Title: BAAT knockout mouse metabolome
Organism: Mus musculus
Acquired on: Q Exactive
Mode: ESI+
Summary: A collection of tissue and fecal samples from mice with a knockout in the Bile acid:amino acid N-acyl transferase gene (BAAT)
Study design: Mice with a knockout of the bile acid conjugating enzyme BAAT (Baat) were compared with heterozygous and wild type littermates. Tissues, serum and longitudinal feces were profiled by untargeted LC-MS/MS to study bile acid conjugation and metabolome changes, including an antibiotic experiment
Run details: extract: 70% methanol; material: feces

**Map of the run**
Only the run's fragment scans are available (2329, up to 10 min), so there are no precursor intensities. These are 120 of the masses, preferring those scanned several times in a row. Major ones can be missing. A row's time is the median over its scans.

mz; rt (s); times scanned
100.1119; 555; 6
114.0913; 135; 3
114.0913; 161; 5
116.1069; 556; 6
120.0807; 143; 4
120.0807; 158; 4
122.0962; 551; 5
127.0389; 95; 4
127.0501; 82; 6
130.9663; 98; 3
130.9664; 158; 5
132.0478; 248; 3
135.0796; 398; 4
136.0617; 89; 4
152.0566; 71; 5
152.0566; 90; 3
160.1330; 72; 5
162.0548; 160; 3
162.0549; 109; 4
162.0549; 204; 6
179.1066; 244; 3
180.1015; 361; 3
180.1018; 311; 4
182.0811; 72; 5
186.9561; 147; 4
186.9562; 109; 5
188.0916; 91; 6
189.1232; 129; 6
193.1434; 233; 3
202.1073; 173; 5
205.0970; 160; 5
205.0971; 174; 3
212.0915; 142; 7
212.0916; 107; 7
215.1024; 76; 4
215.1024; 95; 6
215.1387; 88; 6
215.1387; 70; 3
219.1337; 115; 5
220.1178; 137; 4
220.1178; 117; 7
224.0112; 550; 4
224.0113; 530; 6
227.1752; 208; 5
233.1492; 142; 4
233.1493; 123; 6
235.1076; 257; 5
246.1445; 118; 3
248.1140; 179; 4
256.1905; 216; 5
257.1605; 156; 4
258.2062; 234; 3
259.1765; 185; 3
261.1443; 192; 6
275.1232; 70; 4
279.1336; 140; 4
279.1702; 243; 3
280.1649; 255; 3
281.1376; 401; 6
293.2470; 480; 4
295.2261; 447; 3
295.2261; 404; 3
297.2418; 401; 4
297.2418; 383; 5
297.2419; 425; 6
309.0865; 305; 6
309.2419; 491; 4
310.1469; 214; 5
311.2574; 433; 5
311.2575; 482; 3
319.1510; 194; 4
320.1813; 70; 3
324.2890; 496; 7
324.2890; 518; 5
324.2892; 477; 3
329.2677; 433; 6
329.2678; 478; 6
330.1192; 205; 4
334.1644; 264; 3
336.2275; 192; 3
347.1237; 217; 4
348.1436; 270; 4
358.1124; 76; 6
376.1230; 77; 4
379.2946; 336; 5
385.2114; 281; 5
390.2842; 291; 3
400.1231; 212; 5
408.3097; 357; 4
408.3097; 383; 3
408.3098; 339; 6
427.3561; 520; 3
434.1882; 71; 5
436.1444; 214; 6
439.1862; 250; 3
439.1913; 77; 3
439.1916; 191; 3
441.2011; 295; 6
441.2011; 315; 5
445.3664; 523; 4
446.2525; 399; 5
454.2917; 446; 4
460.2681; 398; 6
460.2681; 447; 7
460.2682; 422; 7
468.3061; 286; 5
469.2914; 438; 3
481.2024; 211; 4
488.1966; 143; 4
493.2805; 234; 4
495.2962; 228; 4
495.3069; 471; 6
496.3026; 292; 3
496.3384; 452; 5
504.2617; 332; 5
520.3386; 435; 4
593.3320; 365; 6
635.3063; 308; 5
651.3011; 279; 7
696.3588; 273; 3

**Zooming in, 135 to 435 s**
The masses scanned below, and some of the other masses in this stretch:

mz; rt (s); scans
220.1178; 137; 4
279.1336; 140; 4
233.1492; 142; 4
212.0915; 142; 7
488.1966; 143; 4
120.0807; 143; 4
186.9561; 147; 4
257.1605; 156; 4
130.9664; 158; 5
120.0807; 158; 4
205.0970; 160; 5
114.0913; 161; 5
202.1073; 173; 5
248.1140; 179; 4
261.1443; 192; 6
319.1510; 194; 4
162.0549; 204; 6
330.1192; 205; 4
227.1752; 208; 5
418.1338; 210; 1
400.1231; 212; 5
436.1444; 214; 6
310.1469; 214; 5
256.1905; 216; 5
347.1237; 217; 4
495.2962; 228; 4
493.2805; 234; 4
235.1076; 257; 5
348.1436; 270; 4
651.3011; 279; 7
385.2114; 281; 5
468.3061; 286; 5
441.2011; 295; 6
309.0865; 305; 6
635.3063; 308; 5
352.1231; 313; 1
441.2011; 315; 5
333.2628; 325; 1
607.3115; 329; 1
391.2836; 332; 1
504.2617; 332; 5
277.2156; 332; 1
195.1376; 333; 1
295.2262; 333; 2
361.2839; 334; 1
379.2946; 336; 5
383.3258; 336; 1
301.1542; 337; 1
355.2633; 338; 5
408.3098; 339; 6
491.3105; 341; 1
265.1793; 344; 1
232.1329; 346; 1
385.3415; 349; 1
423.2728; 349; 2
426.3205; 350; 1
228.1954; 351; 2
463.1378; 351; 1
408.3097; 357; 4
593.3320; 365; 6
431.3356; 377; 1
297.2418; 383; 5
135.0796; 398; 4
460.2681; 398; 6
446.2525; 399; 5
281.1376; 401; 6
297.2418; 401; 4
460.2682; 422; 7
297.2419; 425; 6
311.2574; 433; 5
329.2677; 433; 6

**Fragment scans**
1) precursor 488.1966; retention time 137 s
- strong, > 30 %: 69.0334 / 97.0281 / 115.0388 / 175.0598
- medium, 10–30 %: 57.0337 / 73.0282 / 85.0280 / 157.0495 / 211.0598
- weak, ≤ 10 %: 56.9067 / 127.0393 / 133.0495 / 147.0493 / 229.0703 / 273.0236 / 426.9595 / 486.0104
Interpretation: Ion formula C18H34NO14+; adduct and structure open. Confidence 1.00. Class: Organooxygen compounds.
Annotated peaks:
  57.0337 = C3H5O+
  69.0334 = C4H5O+
  73.0282 = C3H5O2+
  85.0280 = C4H5O2+
  97.0281 = C5H5O2+
  115.0388 = C5H7O3+
  127.0393 = C6H7O3+
  133.0495 = C5H9O4+
  157.0495 = C7H9O4+
  175.0598 = C7H11O5+
  211.0598 = C10H11O5+
  229.0703 = C10H13O6+

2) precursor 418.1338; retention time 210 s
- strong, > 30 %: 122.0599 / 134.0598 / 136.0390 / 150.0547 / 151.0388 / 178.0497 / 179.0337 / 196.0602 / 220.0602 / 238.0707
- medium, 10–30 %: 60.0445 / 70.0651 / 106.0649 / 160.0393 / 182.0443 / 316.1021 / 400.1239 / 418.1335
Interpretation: Ion formula C17H24NO11+; adduct and structure open. Confidence 0.99.
Annotated peaks:
  60.0445 = C2H6NO+
  70.0651 = C4H8N+
  106.0649 = C7H8N+
  122.0599 = C7H8NO+
  134.0598 = C8H8NO+
  136.0390 = C7H6NO2+
  150.0547 = C8H8NO2+
  151.0388 = C8H7O3+
  160.0393 = C9H6NO2+
  178.0497 = C9H8NO3+
  179.0337 = C9H7O4+
  182.0443 = C8H8NO4+
  196.0602 = C9H10NO4+
  220.0602 = C11H10NO4+
  238.0707 = C11H12NO5+
  316.1021 = C13H18NO8+
  400.1239 = C17H22NO10+
  418.1335 = precursor

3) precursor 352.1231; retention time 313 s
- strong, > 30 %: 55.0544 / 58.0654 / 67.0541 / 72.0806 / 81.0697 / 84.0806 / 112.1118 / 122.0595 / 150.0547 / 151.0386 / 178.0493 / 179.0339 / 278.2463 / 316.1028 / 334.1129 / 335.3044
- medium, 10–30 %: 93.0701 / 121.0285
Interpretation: Ion formula C13H22NO10+; adduct and structure open. Confidence 0.99. Class: Organooxygen compounds.
Annotated peaks:
  55.0544 = C4H7+
  58.0654 = C3H8N+
  67.0541 = C5H7+
  72.0806 = C4H10N+
  81.0697 = C6H9+
  84.0806 = C5H10N+
  93.0701 = C7H9+
  112.1118 = C7H14N+
  121.0285 = C7H5O2+
  122.0595 = C7H8NO+
  150.0547 = C8H8NO2+
  151.0386 = C8H7O3+
  178.0493 = C9H8NO3+
  179.0339 = C9H7O4+
  316.1028 = C13H18NO8+
  334.1129 = C13H20NO9+

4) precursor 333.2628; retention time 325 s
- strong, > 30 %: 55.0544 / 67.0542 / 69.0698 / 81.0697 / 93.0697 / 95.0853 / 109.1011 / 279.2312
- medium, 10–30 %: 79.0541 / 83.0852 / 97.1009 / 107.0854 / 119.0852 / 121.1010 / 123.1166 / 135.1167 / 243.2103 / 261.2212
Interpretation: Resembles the [M+H]+ spectrum of FA 18:1;O2 (m/z 315.2530); the precursor differs by +H2O. (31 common, 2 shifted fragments) That gives C18H37O5+. Reads as water added: a hydrated form, or a less dehydrated ion of the same compound. Treat the relationship as a lead only.
Annotated peaks:
  55.0544 = C4H7+
  67.0542 = C5H7+
  69.0698 = C5H9+
  79.0541 = C6H7+
  81.0697 = C6H9+
  83.0852 = C6H11+
  93.0697 = C7H9+
  95.0853 = C7H11+
  97.1009 = C7H13+
  107.0854 = C8H11+
  109.1011 = C8H13+
  119.0852 = C9H11+
  121.1010 = C9H13+
  123.1166 = C9H15+
  135.1167 = C10H15+
  261.2212 = C18H29O+
  279.2312 = C18H31O2+

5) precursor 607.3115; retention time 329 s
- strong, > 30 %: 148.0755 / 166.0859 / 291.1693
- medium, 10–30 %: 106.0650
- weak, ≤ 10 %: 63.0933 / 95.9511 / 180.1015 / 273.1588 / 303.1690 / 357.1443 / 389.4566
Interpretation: C33H43N4O7+; most likely C33H42N4O7 as [M+H]+. No structure assigned. Confidence 0.96. Class: Tetrapyrroles and derivatives.
Annotated peaks:
  106.0650 = C7H8N+
  148.0755 = C9H10NO+
  166.0859 = C9H12NO2+
  180.1015 = C10H14NO2+
  273.1588 = C16H21N2O2+
  291.1693 = C16H23N2O3+
  303.1690 = C17H23N2O3+
  357.1443 = C19H21N2O5+

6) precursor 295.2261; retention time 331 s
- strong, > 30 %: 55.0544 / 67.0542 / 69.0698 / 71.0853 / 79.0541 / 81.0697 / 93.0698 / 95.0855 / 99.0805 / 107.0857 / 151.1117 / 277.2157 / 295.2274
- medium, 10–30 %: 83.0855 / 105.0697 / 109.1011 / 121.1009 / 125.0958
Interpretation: Ion formula C18H31O3+; adduct and structure open. Confidence 1.00.
Annotated peaks:
  55.0544 = C4H7+
  67.0542 = C5H7+
  69.0698 = C5H9+
  71.0853 = C5H11+
  79.0541 = C6H7+
  81.0697 = C6H9+
  83.0855 = C6H11+
  93.0698 = C7H9+
  95.0855 = C7H11+
  99.0805 = C6H11O+
  105.0697 = C8H9+
  107.0857 = C8H11+
  109.1011 = C8H13+
  121.1009 = C9H13+
  125.0958 = C8H13O+
  151.1117 = C10H15O+
  277.2157 = C18H29O2+
  295.2274 = precursor

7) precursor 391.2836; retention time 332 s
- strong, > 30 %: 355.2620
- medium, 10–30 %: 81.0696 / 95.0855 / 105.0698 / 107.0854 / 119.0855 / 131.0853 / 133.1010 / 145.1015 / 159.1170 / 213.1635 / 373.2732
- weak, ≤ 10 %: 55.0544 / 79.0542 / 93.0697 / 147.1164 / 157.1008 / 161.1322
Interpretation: Putatively cholic acid (C24H40O5, [M+H-H2O]+): CC(CCC(=O)O)C1CCC2C3C(O)CC4CC(O)CCC4(C)C3CC(O)C12C. Belongs to Lipids and lipid-like molecules / Steroids and steroid derivatives.
Annotated peaks:
  55.0544 = C4H7+
  79.0542 = C6H7+
  81.0696 = C6H9+
  93.0697 = C7H9+
  95.0855 = C7H11+
  105.0698 = C8H9+
  107.0854 = C8H11+
  119.0855 = C9H11+
  131.0853 = C10H11+
  133.1010 = C10H13+
  145.1015 = C11H13+
  147.1164 = C11H15+
  157.1008 = C12H13+
  159.1170 = C12H15+
  161.1322 = C12H17+
  213.1635 = C16H21+
  355.2620 = C24H35O2+
  373.2732 = C24H37O3+

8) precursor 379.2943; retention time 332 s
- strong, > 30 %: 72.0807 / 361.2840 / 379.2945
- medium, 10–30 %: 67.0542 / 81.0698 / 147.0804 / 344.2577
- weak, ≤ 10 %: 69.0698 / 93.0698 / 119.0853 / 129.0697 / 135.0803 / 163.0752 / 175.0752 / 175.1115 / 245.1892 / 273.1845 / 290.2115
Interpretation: Ion formula probably C22H39N2O3+. Confidence 0.78.
Annotated peaks:
  67.0542 = C5H7+
  69.0698 = C5H9+
  72.0807 = C4H10N+
  81.0698 = C6H9+
  93.0698 = C7H9+
  119.0853 = C9H11+
  129.0697 = C10H9+
  135.0803 = C9H11O+
  147.0804 = C10H11O+
  163.0752 = C10H11O2+
  175.0752 = C11H11O2+
  175.1115 = C12H15O+
  245.1892 = C17H25O+
  290.2115 = C18H28NO2+
  344.2577 = C22H34NO2+
  361.2840 = C22H37N2O2+
  379.2945 = precursor

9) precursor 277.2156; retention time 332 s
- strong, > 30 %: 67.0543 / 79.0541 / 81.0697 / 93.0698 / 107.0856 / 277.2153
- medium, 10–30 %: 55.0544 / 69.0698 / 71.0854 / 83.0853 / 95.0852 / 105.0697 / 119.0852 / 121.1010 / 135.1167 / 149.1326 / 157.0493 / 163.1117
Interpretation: Ion formula C18H29O2+; adduct and structure open. Confidence 1.00.
Annotated peaks:
  55.0544 = C4H7+
  67.0543 = C5H7+
  69.0698 = C5H9+
  71.0854 = C5H11+
  79.0541 = C6H7+
  81.0697 = C6H9+
  83.0853 = C6H11+
  93.0698 = C7H9+
  95.0852 = C7H11+
  105.0697 = C8H9+
  107.0856 = C8H11+
  119.0852 = C9H11+
  121.1010 = C9H13+
  135.1167 = C10H15+
  149.1326 = C11H17+
  163.1117 = C11H15O+
  277.2153 = precursor

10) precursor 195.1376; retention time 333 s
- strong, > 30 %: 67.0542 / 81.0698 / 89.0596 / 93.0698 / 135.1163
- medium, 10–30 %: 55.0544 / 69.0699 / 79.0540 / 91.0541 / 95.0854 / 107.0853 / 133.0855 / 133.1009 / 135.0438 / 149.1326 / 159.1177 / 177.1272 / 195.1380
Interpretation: Ion formula C12H19O2+; adduct and structure open. Confidence 1.00.
Annotated peaks:
  55.0544 = C4H7+
  67.0542 = C5H7+
  69.0699 = C5H9+
  79.0540 = C6H7+
  81.0698 = C6H9+
  91.0541 = C7H7+
  93.0698 = C7H9+
  95.0854 = C7H11+
  107.0853 = C8H11+
  133.1009 = C10H13+
  135.1163 = C10H15+
  149.1326 = C11H17+
  177.1272 = C12H17O+
  195.1380 = precursor

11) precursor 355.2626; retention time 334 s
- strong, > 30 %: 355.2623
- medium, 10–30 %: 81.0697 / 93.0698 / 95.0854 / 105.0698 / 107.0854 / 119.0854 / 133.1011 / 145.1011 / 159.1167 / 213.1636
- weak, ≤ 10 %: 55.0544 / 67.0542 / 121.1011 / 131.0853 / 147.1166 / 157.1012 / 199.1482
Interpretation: Ion formula C24H35O2+; adduct and structure open. Confidence 1.00. Class: Steroids and steroid derivatives. Possibly formed in the source.
Annotated peaks:
  55.0544 = C4H7+
  67.0542 = C5H7+
  81.0697 = C6H9+
  93.0698 = C7H9+
  95.0854 = C7H11+
  105.0698 = C8H9+
  107.0854 = C8H11+
  119.0854 = C9H11+
  121.1011 = C9H13+
  131.0853 = C10H11+
  133.1011 = C10H13+
  145.1011 = C11H13+
  147.1166 = C11H15+
  157.1012 = C12H13+
  159.1167 = C12H15+
  199.1482 = C15H19+
  213.1636 = C16H21+
  355.2623 = precursor

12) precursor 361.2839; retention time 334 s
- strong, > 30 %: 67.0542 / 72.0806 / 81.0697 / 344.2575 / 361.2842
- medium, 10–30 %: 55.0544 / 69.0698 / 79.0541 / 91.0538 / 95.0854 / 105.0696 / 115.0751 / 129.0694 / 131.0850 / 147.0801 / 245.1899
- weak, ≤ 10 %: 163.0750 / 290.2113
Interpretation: Ion formula probably C22H37N2O2+. Confidence 0.52.
Annotated peaks:
  55.0544 = C4H7+
  67.0542 = C5H7+
  69.0698 = C5H9+
  72.0806 = C4H10N+
  79.0541 = C6H7+
  81.0697 = C6H9+
  91.0538 = C7H7+
  95.0854 = C7H11+
  105.0696 = C8H9+
  115.0751 = C6H11O2+
  129.0694 = C10H9+
  131.0850 = C10H11+
  147.0801 = C10H11O+
  163.0750 = C10H11O2+
  245.1899 = C17H25O+
  290.2113 = C18H28NO2+
  344.2575 = C22H34NO2+
  361.2842 = precursor

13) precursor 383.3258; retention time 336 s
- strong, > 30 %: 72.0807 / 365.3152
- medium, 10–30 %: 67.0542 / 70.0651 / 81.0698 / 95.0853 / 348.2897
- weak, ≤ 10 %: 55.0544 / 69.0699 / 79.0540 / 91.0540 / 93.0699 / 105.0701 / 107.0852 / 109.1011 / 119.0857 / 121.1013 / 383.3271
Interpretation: C22H43N2O3+; most likely C22H42N2O3 as [M+H]+. No structure assigned. Confidence 0.98.
Annotated peaks:
  55.0544 = C4H7+
  67.0542 = C5H7+
  69.0699 = C5H9+
  70.0651 = C4H8N+
  72.0807 = C4H10N+
  79.0540 = C6H7+
  81.0698 = C6H9+
  91.0540 = C7H7+
  93.0699 = C7H9+
  95.0853 = C7H11+
  105.0701 = C8H9+
  107.0852 = C8H11+
  109.1011 = C8H13+
  119.0857 = C9H11+
  121.1013 = C9H13+
  348.2897 = C22H38NO2+
  365.3152 = C22H41N2O2+
  383.3271 = precursor

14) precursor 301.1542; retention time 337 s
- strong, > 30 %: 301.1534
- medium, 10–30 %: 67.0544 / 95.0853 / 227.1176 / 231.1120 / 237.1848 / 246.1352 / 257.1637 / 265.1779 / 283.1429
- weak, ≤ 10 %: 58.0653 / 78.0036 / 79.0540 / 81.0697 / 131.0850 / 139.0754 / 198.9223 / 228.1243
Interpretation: C17H21N2O3+; most likely C17H20N2O3 as [M+H]+. No structure assigned. Confidence 0.72.
Annotated peaks:
  58.0653 = C3H8N+
  67.0544 = C5H7+
  79.0540 = C6H7+
  81.0697 = C6H9+
  95.0853 = C7H11+
  131.0850 = C10H11+
  139.0754 = C8H11O2+
  227.1176 = C14H15N2O+
  231.1120 = C13H15N2O2+
  246.1352 = C14H18N2O2+•
  257.1637 = C16H21N2O+
  283.1429 = C17H19N2O2+
  301.1534 = precursor
Structure candidates for C17H20N2O3 [M+H]+, most likely first:
  C=CC1=C(C)C(=O)NC1=CC1=NC(C)C(CCC(=O)O)=C1C, p=16%
  C=CC1=C(C)C(=Cc2[nH]c(C)c(CCC(=O)O)c2C)NC1=O, p=6%
  other, p=78%

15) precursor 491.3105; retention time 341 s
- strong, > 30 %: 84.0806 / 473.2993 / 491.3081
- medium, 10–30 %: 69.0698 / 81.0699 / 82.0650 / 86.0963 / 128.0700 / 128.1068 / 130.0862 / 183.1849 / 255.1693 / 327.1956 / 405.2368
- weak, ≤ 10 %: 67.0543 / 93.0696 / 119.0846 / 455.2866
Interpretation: Ion formula C27H43N2O6+; adduct and structure open. Confidence 0.97.
Annotated peaks:
  67.0543 = C5H7+
  69.0698 = C5H9+
  81.0699 = C6H9+
  82.0650 = C5H8N+
  84.0806 = C5H10N+
  86.0963 = C5H12N+
  93.0696 = C7H9+
  119.0846 = C9H11+
  128.0700 = C6H10NO2+
  128.1068 = C7H14NO+
  130.0862 = C6H12NO2+
  183.1849 = C11H23N2+
  255.1693 = C13H23N2O3+
  327.1956 = C21H27O3+
  405.2368 = C22H33N2O5+
  473.2993 = C27H41N2O5+
  491.3081 = precursor

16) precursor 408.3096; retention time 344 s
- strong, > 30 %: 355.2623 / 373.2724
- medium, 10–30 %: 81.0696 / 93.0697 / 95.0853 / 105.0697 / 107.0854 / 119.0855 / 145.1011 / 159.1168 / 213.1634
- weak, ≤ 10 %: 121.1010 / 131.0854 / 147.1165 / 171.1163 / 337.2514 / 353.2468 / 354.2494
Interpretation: Ion formula C24H42NO4+; adduct and structure open. Confidence 1.00. Class: Steroids and steroid derivatives.
Annotated peaks:
  81.0696 = C6H9+
  93.0697 = C7H9+
  95.0853 = C7H11+
  105.0697 = C8H9+
  107.0854 = C8H11+
  119.0855 = C9H11+
  121.1010 = C9H13+
  131.0854 = C10H11+
  145.1011 = C11H13+
  147.1165 = C11H15+
  159.1168 = C12H15+
  171.1163 = C13H15+
  213.1634 = C16H21+
  337.2514 = C24H33O+
  355.2623 = C24H35O2+
  373.2724 = C24H37O3+
Structure candidates for C24H38O4 [M+NH4]+, most likely first:
  Apocholic acid, CC(CCC(=O)O)C1CCC2=C3CCC4CC(O)CCC4(C)C3CC(O)C21C, p=37%
  7alpha-hydroxy-3-oxo-5beta-cholan-24-oate, CC(CCC(=O)O)C1CCC2C3C(O)CC4CC(=O)CCC4(C)C3CCC12C, p=7%
  other, p=56%

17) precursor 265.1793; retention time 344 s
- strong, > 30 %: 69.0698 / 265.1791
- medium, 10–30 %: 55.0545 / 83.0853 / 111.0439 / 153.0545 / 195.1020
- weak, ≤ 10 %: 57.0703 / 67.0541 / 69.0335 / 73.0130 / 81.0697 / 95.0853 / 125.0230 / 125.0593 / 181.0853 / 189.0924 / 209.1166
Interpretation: Ion formula C16H25O3+; adduct and structure open. Confidence 1.00.
Annotated peaks:
  55.0545 = C4H7+
  57.0703 = C4H9+
  67.0541 = C5H7+
  69.0335 = C4H5O+
  69.0698 = C5H9+
  81.0697 = C6H9+
  83.0853 = C6H11+
  95.0853 = C7H11+
  111.0439 = C6H7O2+
  125.0230 = C6H5O3+
  125.0593 = C7H9O2+
  153.0545 = C8H9O3+
  181.0853 = C10H13O3+
  195.1020 = C11H15O3+
  209.1166 = C12H17O3+
  265.1791 = precursor

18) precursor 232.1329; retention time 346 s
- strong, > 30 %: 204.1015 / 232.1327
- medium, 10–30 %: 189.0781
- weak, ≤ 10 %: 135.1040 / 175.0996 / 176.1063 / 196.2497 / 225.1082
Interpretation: C14H18NO2+; most likely C14H17NO2 as [M+H]+. No structure assigned. Confidence 0.82.
Annotated peaks:
  176.1063 = C11H14NO+
  189.0781 = C11H11NO2+•
  204.1015 = C12H14NO2+
  232.1327 = precursor
Structure candidates for C14H17NO2 [M+H]+, most likely first:
  6-ethoxy-3-ethyl-2-methyl-1H-quinolin-4-one, CCOc1ccc2[nH]c(C)c(CC)c(=O)c2c1, p=8%
  6-ethoxy-2-ethyl-3-methyl-1H-quinolin-4-one, CCOc1ccc2[nH]c(CC)c(C)c(=O)c2c1, p=6%
  other, p=86%

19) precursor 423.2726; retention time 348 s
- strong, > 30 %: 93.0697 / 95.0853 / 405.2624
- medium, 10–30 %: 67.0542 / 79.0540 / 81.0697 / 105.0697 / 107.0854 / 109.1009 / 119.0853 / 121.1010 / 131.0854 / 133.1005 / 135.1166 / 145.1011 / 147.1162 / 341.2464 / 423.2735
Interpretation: Ion formula C24H39O6+; adduct and structure open. Confidence 0.97.
Annotated peaks:
  67.0542 = C5H7+
  79.0540 = C6H7+
  81.0697 = C6H9+
  93.0697 = C7H9+
  95.0853 = C7H11+
  105.0697 = C8H9+
  107.0854 = C8H11+
  109.1009 = C8H13+
  119.0853 = C9H11+
  121.1010 = C9H13+
  131.0854 = C10H11+
  133.1005 = C10H13+
  135.1166 = C10H15+
  145.1011 = C11H13+
  147.1162 = C11H15+
  341.2464 = C23H33O2+
  405.2624 = C24H37O5+
  423.2735 = precursor

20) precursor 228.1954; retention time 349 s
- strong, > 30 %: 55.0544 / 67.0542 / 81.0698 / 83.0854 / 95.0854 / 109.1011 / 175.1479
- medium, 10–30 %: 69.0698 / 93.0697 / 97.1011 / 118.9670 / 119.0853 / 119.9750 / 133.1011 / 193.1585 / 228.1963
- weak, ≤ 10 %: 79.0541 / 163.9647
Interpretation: Ion formula C13H26NO2+; adduct and structure open. Confidence 0.99. Class: Fatty Acyls.
Annotated peaks:
  55.0544 = C4H7+
  67.0542 = C5H7+
  69.0698 = C5H9+
  79.0541 = C6H7+
  81.0698 = C6H9+
  83.0854 = C6H11+
  93.0697 = C7H9+
  95.0854 = C7H11+
  97.1011 = C7H13+
  109.1011 = C8H13+
  119.0853 = C9H11+
  133.1011 = C10H13+
  175.1479 = C13H19+
  193.1585 = C13H21O+
  228.1963 = precursor

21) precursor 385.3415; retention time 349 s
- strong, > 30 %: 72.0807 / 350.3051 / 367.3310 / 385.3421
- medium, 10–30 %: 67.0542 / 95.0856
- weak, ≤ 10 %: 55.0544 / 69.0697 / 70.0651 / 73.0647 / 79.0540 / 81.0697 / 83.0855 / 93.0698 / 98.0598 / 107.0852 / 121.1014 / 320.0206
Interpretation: C22H45N2O3+; most likely C22H44N2O3 as [M+H]+. No structure assigned. Confidence 0.95.
Annotated peaks:
  55.0544 = C4H7+
  67.0542 = C5H7+
  69.0697 = C5H9+
  70.0651 = C4H8N+
  72.0807 = C4H10N+
  79.0540 = C6H7+
  81.0697 = C6H9+
  83.0855 = C6H11+
  93.0698 = C7H9+
  95.0856 = C7H11+
  98.0598 = C5H8NO+
  107.0852 = C8H11+
  350.3051 = C22H40NO2+
  367.3310 = C22H43N2O2+
  385.3421 = precursor

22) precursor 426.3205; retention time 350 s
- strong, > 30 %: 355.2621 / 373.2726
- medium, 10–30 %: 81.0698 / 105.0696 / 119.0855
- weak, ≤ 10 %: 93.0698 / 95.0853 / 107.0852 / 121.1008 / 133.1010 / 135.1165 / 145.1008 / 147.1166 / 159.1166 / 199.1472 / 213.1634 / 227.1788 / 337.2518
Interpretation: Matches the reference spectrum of cholic acid. Formula C24H40O5, ion [M+NH4]+, structure CC(CCC(=O)O)C1CCC2C3C(O)CC4CC(O)CCC4(C)C3CC(O)C12C. Compound class: Lipids and lipid-like molecules / Steroids and steroid derivatives.
Annotated peaks:
  81.0698 = C6H9+
  93.0698 = C7H9+
  95.0853 = C7H11+
  105.0696 = C8H9+
  107.0852 = C8H11+
  119.0855 = C9H11+
  121.1008 = C9H13+
  133.1010 = C10H13+
  145.1008 = C11H13+
  147.1166 = C11H15+
  159.1166 = C12H15+
  199.1472 = C15H19+
  213.1634 = C16H21+
  227.1788 = C17H23+
  337.2518 = C24H33O+
  355.2621 = C24H35O2+
  373.2726 = C24H37O3+

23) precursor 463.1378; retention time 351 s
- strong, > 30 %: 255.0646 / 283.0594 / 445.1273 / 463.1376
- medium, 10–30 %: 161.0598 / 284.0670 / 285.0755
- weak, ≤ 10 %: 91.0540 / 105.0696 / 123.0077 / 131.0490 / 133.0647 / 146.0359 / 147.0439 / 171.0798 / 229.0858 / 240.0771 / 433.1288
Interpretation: Ion formula C26H23O8+; adduct and structure open. Confidence 1.00. Class: Isoflavonoids.
Annotated peaks:
  91.0540 = C7H7+
  105.0696 = C8H9+
  161.0598 = C10H9O2+
  171.0798 = C12H11O+
  255.0646 = C15H11O4+
  283.0594 = C16H11O5+
  284.0670 = C16H12O5+•
  285.0755 = C16H13O5+
  433.1288 = C25H21O7+
  445.1273 = C26H21O7+
  463.1376 = precursor

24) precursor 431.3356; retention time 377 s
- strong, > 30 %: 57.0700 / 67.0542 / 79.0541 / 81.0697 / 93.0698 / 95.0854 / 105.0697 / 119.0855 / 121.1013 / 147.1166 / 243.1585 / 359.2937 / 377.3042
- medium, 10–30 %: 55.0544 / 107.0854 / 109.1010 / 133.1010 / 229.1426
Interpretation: C24H47O6+; most likely C24H46O6 as [M+H]+. No structure assigned. Confidence 0.97.
Annotated peaks:
  55.0544 = C4H7+
  57.0700 = C4H9+
  67.0542 = C5H7+
  79.0541 = C6H7+
  81.0697 = C6H9+
  93.0698 = C7H9+
  95.0854 = C7H11+
  105.0697 = C8H9+
  107.0854 = C8H11+
  109.1010 = C8H13+
  119.0855 = C9H11+
  121.1013 = C9H13+
  133.1010 = C10H13+
  147.1166 = C11H15+
  229.1426 = C12H21O4+
  243.1585 = C13H23O4+
  359.2937 = C24H39O2+
  377.3042 = C24H41O3+

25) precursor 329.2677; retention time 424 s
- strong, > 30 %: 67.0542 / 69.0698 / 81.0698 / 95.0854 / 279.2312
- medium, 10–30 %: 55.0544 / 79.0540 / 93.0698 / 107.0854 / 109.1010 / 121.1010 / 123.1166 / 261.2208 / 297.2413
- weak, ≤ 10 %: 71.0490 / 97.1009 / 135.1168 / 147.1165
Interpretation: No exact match. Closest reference: FA 18:1;O methyl ester ([M+H-H2O]+ 295.2632), shifted by +34.0055 (+H2O2). 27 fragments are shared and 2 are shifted. Ion formula C19H37O4+. Treat the relationship as a lead only.
Annotated peaks:
  55.0544 = C4H7+
  67.0542 = C5H7+
  69.0698 = C5H9+
  79.0540 = C6H7+
  81.0698 = C6H9+
  93.0698 = C7H9+
  95.0854 = C7H11+
  97.1009 = C7H13+
  107.0854 = C8H11+
  109.1010 = C8H13+
  121.1010 = C9H13+
  123.1166 = C9H15+
  135.1168 = C10H15+
  147.1165 = C11H15+
  279.2312 = C18H31O2+
  297.2413 = C18H33O3+

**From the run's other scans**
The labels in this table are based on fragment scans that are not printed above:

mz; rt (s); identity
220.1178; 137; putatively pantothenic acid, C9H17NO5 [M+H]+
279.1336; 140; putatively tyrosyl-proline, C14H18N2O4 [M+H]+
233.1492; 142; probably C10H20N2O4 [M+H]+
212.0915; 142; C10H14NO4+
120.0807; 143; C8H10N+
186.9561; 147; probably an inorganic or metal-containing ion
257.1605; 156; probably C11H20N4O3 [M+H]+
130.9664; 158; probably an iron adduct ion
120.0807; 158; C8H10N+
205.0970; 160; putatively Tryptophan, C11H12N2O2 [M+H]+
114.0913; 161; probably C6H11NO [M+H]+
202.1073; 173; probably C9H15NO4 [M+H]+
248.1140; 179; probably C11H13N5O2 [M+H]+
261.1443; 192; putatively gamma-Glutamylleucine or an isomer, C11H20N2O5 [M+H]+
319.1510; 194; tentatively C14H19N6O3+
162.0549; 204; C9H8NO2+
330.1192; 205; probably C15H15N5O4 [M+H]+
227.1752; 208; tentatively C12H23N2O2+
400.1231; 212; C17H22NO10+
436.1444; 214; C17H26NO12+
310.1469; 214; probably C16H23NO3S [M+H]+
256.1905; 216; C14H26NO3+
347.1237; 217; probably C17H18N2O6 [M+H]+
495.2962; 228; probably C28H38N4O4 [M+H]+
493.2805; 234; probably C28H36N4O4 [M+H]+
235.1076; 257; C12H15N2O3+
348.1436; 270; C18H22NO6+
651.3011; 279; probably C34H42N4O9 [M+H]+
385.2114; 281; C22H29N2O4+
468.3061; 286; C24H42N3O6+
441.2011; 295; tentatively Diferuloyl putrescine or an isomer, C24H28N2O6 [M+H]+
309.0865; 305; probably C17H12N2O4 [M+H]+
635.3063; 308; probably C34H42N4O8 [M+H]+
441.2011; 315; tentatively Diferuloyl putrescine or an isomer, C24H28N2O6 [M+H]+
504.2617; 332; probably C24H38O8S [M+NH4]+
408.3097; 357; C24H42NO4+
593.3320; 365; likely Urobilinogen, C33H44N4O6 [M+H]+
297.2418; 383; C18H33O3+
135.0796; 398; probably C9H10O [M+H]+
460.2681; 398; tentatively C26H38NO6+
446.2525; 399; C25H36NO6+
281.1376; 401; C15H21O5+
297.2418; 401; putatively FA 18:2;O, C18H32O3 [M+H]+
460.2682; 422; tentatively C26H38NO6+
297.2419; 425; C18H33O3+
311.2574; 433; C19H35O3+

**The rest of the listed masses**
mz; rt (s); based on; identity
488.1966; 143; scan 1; C18H34NO14+
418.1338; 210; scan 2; C17H24NO11+
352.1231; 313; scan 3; C13H22NO10+
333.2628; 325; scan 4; C18H37O5+
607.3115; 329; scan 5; probably C33H42N4O7 [M+H]+
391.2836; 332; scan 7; putatively cholic acid, C24H40O5 [M+H-H2O]+
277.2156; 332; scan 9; C18H29O2+
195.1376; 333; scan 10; C12H19O2+
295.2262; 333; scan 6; C18H31O3+
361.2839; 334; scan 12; tentatively C22H37N2O2+
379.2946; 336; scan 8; tentatively C22H39N2O3+
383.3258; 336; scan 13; probably C22H42N2O3 [M+H]+
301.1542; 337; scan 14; probably C17H20N2O3 [M+H]+
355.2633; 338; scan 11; C24H35O2+
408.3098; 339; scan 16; C24H42NO4+
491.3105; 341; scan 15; C27H43N2O6+
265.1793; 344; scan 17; C16H25O3+
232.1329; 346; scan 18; probably C14H17NO2 [M+H]+
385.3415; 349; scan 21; probably C22H44N2O3 [M+H]+
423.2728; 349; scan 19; C24H39O6+
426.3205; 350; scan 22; putatively cholic acid, C24H40O5 [M+NH4]+
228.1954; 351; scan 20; C13H26NO2+
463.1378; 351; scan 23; C26H23O8+
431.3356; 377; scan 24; probably C24H46O6 [M+H]+
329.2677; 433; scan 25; C19H37O4+